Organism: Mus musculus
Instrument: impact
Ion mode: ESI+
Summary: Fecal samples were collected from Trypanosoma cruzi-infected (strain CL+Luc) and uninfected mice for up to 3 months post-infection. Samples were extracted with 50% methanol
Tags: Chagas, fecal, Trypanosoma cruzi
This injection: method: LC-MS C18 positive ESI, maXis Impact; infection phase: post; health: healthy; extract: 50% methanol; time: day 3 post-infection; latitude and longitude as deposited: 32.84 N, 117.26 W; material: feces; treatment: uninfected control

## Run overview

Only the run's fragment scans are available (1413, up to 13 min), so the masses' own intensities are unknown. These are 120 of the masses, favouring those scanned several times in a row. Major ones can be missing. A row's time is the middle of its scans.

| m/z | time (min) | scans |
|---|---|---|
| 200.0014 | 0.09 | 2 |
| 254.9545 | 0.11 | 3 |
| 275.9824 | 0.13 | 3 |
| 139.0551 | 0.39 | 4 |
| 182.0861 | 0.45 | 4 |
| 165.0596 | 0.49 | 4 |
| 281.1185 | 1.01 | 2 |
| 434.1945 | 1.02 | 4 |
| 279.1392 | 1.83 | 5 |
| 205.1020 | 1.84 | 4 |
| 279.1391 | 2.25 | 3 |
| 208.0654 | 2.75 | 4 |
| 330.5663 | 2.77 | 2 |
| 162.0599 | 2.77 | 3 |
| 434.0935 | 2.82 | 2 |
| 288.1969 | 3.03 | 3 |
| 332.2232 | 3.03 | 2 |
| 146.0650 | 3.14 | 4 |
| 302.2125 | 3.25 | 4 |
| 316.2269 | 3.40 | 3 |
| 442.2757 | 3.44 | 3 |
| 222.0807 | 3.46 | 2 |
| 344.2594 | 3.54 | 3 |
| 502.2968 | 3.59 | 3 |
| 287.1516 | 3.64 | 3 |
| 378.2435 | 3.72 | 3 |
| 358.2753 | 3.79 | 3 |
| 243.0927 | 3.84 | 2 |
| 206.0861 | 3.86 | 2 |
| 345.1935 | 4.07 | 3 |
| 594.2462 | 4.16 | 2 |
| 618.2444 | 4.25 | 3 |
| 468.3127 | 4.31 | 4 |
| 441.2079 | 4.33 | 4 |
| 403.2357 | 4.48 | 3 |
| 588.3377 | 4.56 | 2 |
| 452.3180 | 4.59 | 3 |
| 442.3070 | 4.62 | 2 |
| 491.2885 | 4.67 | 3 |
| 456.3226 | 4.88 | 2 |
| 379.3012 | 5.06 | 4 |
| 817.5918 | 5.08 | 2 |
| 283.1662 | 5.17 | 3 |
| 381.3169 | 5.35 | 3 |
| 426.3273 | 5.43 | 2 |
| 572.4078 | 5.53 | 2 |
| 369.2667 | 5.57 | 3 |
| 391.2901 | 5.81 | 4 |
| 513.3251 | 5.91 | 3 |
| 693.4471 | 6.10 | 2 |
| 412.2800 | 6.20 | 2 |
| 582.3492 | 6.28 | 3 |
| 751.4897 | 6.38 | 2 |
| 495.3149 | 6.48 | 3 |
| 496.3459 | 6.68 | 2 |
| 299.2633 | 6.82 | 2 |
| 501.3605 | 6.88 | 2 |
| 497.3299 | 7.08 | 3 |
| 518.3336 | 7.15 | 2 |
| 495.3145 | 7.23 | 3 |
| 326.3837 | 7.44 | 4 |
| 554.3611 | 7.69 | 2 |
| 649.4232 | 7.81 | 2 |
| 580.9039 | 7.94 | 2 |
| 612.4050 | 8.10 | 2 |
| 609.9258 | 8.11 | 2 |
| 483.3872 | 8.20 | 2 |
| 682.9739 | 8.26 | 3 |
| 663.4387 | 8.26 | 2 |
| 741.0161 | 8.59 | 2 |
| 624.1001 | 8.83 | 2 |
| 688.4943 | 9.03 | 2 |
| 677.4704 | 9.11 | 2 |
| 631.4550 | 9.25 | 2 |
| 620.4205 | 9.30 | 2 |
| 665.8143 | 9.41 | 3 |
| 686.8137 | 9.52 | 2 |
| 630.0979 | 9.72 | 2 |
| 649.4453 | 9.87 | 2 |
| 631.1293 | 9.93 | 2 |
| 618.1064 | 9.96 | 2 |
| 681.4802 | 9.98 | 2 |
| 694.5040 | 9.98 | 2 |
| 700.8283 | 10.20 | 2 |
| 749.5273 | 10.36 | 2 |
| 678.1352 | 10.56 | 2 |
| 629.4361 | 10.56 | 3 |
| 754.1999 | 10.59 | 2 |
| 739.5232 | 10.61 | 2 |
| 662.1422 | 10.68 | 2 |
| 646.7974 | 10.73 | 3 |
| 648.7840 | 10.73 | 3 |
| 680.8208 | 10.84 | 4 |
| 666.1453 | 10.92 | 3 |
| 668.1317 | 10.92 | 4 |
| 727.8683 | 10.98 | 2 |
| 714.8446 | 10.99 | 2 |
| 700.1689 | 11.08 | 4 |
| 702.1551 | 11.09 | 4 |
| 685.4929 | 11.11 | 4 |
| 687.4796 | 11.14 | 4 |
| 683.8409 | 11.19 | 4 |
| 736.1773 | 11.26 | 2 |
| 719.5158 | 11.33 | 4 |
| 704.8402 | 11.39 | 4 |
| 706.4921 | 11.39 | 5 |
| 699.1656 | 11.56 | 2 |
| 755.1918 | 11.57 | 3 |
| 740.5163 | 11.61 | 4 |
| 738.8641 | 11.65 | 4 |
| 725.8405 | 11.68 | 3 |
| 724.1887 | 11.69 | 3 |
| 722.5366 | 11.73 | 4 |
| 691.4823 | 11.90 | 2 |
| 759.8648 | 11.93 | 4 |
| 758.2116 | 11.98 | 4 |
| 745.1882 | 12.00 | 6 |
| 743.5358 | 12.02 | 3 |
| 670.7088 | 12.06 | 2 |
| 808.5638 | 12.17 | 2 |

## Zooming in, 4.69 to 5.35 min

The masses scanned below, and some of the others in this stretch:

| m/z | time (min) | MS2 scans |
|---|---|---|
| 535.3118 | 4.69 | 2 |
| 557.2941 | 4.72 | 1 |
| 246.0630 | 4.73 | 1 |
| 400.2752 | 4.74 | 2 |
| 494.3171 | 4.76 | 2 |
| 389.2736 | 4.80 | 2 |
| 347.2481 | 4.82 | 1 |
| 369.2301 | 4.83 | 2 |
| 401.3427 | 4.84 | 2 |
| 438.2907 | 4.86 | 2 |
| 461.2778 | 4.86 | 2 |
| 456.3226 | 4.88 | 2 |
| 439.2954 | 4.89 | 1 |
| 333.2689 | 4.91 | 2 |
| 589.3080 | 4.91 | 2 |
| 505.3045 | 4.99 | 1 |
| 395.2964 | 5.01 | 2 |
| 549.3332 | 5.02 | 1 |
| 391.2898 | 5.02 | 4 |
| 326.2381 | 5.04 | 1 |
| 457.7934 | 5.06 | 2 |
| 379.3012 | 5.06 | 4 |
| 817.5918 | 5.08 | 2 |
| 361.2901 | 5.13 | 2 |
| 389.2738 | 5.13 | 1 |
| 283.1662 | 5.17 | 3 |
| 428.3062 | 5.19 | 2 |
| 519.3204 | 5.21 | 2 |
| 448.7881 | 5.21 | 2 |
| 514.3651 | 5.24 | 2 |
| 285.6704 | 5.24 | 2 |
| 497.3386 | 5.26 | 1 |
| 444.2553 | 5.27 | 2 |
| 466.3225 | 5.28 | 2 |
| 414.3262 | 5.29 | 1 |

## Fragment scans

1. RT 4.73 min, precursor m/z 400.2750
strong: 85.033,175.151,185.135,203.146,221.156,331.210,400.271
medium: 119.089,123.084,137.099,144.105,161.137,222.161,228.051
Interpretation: Composition C21H38NO6+; not identified further.

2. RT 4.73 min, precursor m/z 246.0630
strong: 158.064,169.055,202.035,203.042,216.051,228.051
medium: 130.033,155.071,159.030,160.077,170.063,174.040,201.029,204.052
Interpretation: Precursor loses CH2O to 216.051, C2H2O to 204.052. Formula: undetermined. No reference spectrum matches.

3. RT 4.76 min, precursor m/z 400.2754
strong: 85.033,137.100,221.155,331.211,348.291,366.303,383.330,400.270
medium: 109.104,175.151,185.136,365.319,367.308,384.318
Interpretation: Tentative composition C21H38NO6+. Some main peaks are unassigned, so the spectrum may be mixed.

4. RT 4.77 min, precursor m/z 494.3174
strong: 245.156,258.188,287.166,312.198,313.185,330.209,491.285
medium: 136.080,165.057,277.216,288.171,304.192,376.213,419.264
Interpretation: Tentative composition C27H44NO7+. The call may need more than this one scan. Confidence 0.54.

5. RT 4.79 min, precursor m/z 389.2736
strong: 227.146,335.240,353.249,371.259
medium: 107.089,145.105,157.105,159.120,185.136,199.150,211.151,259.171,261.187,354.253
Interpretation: Precursor loses 3 H2O to 335.240. Ion C24H37O4+, likely [M+H-2H2O]+ of C24H40O6; structure open. Confidence 0.80.
Chance of each structure:
0.11 3beta,7alpha,12alpha-Trihydroxychol-5-en-24-oic Acid, CC(CCC(=O)O)C1CCC2C3C(O)C=C4CC(O)CCC4(C)C3CC(O)C12C as [M+H-H2O]+
0.05 CC(CCC(=O)O)C1CCC2C3C(O)C(O)C4CC(O)CCC4(C)C3CC(O)C12C as [M+H-2H2O]+
0.04 CC(CCC(=O)O)C1CCC2C3C(=O)C(O)C4CC(O)CCC4(C)C3CCC12C as [M+H-H2O]+
0.80 none of these

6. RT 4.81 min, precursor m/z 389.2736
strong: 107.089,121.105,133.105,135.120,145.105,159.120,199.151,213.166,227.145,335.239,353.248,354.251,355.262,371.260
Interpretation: Ion C24H37O4+, likely [M+H]+ of C24H36O4; structure open.

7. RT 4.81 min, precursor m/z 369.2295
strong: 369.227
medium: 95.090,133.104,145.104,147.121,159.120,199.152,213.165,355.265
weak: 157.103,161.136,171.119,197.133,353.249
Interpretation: Tentative composition C18H34NaO6+. Another ion of the same compound would help confirm this.

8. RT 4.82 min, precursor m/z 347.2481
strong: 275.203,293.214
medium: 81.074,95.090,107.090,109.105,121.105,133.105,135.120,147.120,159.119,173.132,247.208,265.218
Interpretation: Ion C18H35O6+, likely [M+H]+ of C18H34O6; structure open. This scan alone may not settle the call. Confidence 0.76.
Chance of each structure for C18H34O6 [M+H]+:
0.27 Phloionic acid, O=C(O)CCCCCCCC(O)C(O)CCCCCCCC(=O)O
0.04 13-(2,3-dihydroxycyclopentyl)-6,7-dihydroxytridecanoic acid, O=C(O)CCCCC(O)C(O)CCCCCCC1CCC(O)C1O
0.69 none of these

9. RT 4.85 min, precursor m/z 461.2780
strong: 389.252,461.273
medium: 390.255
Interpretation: Tentative composition C21H42NaO9+. This scan alone may not settle the call. Confidence 0.59.
Chance of each structure for C21H42O9 [M+Na]+:
0.13 CC(O)COC(C)COC(C)COC(C)COC(C)COC(C)COCCC(=O)O
0.06 CC(O)COC(C)COC(C)COC(C)COC(C)COC(C)COC(C)C(=O)O (in silico)
0.81 none of these

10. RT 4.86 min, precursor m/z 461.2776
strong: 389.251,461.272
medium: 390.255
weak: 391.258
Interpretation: Tentative composition C21H42NaO9+. This scan alone may not settle the call. Confidence 0.71.
Chance of each structure for C21H42O9 [M+Na]+:
0.15 CC(O)COC(C)COC(C)COC(C)COC(C)COC(C)COCCC(=O)O
0.07 CC(O)COC(C)COC(C)COC(C)COC(C)COC(C)COC(C)C(=O)O (in silico)
0.78 none of these

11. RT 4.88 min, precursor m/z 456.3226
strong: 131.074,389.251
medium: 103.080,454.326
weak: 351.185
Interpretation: Tentative composition C21H46NO9+. This scan alone may not settle the call.

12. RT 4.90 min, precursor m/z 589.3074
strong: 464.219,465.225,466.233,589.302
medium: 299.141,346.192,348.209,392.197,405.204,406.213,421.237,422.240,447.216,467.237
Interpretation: Ion C33H41N4O6+, likely [M+H]+ of C33H40N4O6; structure open. Confidence 0.87.
Chance of each structure for C33H40N4O6 [M+H]+:
0.13 CC=C1C(=CC2=NC(=Cc3[nH]c(CC4NC(=O)C(CC)=C4C)c(C)c3CCC(=O)O)C(CCC(=O)O)=C2C)NC(=O)C1C (in silico)
0.87 none of these

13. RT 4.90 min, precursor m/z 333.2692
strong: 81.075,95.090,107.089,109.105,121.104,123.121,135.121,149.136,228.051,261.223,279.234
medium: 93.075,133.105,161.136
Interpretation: Ion C18H37O5+, likely [M+H]+ of C18H36O5; structure open. Some main peaks are unassigned, so the spectrum may be mixed.

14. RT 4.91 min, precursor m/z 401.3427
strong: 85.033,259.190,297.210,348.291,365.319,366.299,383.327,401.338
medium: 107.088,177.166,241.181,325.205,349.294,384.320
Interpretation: Tentative composition C22H45N2O4+. This scan alone may not settle the call.

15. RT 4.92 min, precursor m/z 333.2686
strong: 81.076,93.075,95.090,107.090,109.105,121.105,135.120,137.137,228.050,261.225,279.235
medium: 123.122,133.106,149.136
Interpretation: Ion C18H37O5+, likely [M+H]+ of C18H36O5; structure open. Some main peaks are unassigned, so the spectrum may be mixed.

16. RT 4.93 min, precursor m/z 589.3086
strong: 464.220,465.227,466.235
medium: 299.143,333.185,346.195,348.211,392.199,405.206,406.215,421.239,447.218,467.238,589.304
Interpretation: Ion C33H41N4O6+, likely [M+H]+ of C33H40N4O6; structure open. Confidence 0.87.
Chance of each structure for C33H40N4O6 [M+H]+:
0.13 CC=C1C(=CC2=NC(=Cc3[nH]c(CC4NC(=O)C(CC)=C4C)c(C)c3CCC(=O)O)C(CCC(=O)O)=C2C)NC(=O)C1C (in silico)
0.87 none of these

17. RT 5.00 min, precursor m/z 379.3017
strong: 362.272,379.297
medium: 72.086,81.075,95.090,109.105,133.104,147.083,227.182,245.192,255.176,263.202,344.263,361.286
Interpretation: Precursor loses H2O + NH3 to 344.263. Tentative composition C22H39N2O3+.

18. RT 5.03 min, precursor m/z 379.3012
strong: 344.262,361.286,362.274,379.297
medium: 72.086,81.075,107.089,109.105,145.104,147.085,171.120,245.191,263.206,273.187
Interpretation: Precursor loses NH3 to 362.274, H2O + NH3 to 344.262. Tentative composition C22H39N2O3+.

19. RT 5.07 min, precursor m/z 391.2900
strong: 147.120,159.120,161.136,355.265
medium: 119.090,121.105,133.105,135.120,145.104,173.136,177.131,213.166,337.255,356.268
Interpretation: Tentative composition C24H39O4+. This scan alone may not settle the call. Some main peaks are unassigned, so the spectrum may be mixed.

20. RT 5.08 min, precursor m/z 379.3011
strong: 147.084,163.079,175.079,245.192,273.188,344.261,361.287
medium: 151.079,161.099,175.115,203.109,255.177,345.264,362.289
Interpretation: Tentative composition C22H39N2O3+. This scan alone may not settle the call. Some main peaks are unassigned, so the spectrum may be mixed.

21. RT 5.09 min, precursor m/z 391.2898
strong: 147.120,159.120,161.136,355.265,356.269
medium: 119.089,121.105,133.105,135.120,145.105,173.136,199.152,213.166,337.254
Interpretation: Tentative composition C24H39O4+. This scan alone may not settle the call. Some main peaks are unassigned, so the spectrum may be mixed.

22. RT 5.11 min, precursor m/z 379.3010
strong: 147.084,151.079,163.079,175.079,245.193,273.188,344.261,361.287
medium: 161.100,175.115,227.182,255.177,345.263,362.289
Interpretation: Tentative composition C27H39O+. The call may need more than this one scan. Some main peaks are unassigned, so the spectrum may be mixed.

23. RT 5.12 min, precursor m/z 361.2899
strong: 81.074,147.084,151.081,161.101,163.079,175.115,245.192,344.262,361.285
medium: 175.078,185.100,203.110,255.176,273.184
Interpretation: Precursor loses NH3 to 344.262. Formula: undetermined. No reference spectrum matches.

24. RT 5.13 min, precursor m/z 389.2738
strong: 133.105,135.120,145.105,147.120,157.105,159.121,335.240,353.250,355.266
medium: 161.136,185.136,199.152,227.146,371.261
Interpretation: Precursor loses H2O to 371.261, 3 H2O to 335.240. [M+H-H2O]+ of C24H38O5; a weak lead is CC(CCC(=O)O)C1CCC2C3C(=O)C(O)C4CC(O)CCC4(C)C3CCC12C or something close to it. Some main peaks are unassigned, so the spectrum may be mixed.

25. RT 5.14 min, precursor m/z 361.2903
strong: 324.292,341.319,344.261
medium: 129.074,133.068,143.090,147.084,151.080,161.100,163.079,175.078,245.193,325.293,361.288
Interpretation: Tentative composition C22H37N2O2+. This scan alone may not settle the call. Some main peaks are unassigned, so the spectrum may be mixed.

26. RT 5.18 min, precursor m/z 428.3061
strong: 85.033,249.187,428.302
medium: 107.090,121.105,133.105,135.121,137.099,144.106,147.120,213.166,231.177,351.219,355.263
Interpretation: Tentative composition C23H42NO6+. This scan alone may not settle the call.

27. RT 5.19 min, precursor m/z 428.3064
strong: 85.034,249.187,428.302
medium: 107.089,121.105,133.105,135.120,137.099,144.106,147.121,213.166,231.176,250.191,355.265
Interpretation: Tentative composition C23H42NO6+. This scan alone may not settle the call.

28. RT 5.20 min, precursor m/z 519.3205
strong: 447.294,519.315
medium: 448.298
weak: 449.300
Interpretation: Ion C24H48NaO10+, likely [M+Na]+ of C24H48O10; structure open. Confidence 0.85. Class: Carboxylic acids and derivatives.
Chance of each structure for C24H48O10 [M+Na]+:
0.22 CC(O)COC(C)COC(C)COC(C)COC(C)COC(C)COC(C)COCCC(=O)O
0.04 CC(O)COC(C)COC(C)COC(C)COC(C)COC(C)COC(C)COC(C)C(=O)O (in silico)
0.03 CCCCCCCOCCOCCOCCOCCOCCOCCOCCOCCC(=O)O
0.03 CC(CO)OCC(C)OCC(C)OCC(C)OCC(C)OCC(C)OCC(C)OCCC(=O)O (in silico)
0.68 none of these

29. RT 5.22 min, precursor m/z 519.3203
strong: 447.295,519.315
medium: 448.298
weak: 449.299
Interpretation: Ion C24H48NaO10+, likely [M+Na]+ of C24H48O10; structure open. Confidence 0.85. Class: Carboxylic acids and derivatives.
Chance of each structure for C24H48O10 [M+Na]+:
0.22 CC(O)COC(C)COC(C)COC(C)COC(C)COC(C)COC(C)COCCC(=O)O
0.04 CC(O)COC(C)COC(C)COC(C)COC(C)COC(C)COC(C)COC(C)C(=O)O (in silico)
0.03 CCCCCCCOCCOCCOCCOCCOCCOCCOCCOCCC(=O)O
0.03 CC(CO)OCC(C)OCC(C)OCC(C)OCC(C)OCC(C)OCC(C)OCCC(=O)O (in silico)
0.68 none of these

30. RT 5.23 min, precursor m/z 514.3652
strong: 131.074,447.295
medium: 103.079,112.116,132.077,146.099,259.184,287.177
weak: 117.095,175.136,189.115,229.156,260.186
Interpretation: Elutes with scan 28, and the two masses fit one molecule, C24H48O10, as [M+Na]+ there and [M+NH4]+ here. That would make the ion C24H52NO10+.

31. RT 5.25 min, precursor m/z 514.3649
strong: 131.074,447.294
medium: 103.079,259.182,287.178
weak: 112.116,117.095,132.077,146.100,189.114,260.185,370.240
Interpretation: Appears at about the same time as scan 28, and the two masses fit one molecule, C24H48O10, as [M+Na]+ there and [M+NH4]+ here. The ion is then C24H52NO10+.

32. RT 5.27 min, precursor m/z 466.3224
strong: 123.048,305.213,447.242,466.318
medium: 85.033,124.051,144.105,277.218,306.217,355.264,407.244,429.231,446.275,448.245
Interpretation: Composition C26H44NO6+; not identified further.

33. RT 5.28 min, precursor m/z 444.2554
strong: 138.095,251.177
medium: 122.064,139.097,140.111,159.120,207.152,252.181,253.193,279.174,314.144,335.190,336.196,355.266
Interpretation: Formula: undetermined. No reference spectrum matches.

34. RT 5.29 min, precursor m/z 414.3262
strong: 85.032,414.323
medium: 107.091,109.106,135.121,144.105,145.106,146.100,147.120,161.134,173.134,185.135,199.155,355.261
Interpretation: Formula: undetermined. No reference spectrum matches.

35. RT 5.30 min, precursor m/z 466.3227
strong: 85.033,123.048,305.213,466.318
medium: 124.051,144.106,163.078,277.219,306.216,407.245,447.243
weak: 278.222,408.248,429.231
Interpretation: Composition C26H44NO6+; not identified further.

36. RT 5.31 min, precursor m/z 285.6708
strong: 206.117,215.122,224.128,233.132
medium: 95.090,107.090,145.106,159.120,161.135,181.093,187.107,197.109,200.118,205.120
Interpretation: Formula: undetermined. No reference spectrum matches.

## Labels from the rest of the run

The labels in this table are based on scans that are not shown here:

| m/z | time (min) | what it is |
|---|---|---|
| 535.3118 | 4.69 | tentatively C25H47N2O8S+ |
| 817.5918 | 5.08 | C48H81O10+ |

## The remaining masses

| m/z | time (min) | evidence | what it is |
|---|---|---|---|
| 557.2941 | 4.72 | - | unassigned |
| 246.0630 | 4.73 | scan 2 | unassigned |
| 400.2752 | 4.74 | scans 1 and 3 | probably C21H38NO6+ |
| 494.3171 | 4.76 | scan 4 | tentatively C27H44NO7+ |
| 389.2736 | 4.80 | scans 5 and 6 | probably C24H40O6 [M+H-2H2O]+ |
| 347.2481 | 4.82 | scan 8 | probably C18H34O6 [M+H]+ |
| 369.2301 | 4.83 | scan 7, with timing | probably [M+Na]+ of the molecule that gives 347.2481 (C18H34O6) |
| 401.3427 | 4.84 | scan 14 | tentatively C22H45N2O4+ |
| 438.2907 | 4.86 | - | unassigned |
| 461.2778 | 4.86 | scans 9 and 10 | tentatively C21H42NaO9+ |
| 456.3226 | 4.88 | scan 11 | tentatively C21H46NO9+ |
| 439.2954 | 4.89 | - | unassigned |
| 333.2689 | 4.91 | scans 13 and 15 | probably C18H36O5 [M+H]+ (the spectrum may be mixed) |
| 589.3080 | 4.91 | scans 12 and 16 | probably C33H40N4O6 [M+H]+ |
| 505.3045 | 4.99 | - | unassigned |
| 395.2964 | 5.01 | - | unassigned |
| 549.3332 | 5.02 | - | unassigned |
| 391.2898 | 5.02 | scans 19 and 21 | tentatively C24H39O4+ (the spectrum may be mixed) |
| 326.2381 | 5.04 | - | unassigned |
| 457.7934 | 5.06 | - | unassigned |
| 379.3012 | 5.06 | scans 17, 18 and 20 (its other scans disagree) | tentatively C22H39N2O3+ |
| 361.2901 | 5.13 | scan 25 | tentatively C22H37N2O2+ (the spectrum may be mixed) |
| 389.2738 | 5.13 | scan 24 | tentatively CC(CCC(=O)O)C1CCC2C3C(=O)C(O)C4CC(O)CCC4(C)C3CCC12C or an isomer, C24H38O5 [M+H-H2O]+ (the spectrum may be mixed) |
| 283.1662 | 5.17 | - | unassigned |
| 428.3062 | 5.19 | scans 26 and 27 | tentatively C23H42NO6+ |
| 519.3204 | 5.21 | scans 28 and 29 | probably C24H48O10 [M+Na]+ |
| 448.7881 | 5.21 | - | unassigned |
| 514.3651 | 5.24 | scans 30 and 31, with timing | probably [M+NH4]+ of the molecule that gives 519.3204 (C24H48O10) |
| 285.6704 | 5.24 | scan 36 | unassigned |
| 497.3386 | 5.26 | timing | probably [M+H]+ of the molecule that gives 519.3204 (C24H48O10) |
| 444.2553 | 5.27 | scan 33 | unassigned |
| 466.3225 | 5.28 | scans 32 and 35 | probably C26H44NO6+ |
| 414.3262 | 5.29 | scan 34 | unassigned |

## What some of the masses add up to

- At 4.82 min, 2 masses probably come from one molecule, C18H34O6: 347.2481 [M+H]+ and 369.2301 [M+Na]+.
- At 5.21 min, 3 masses probably come from one molecule, C24H48O10: 519.3204 [M+Na]+, 497.3386 [M+H]+ and 514.3651 [M+NH4]+.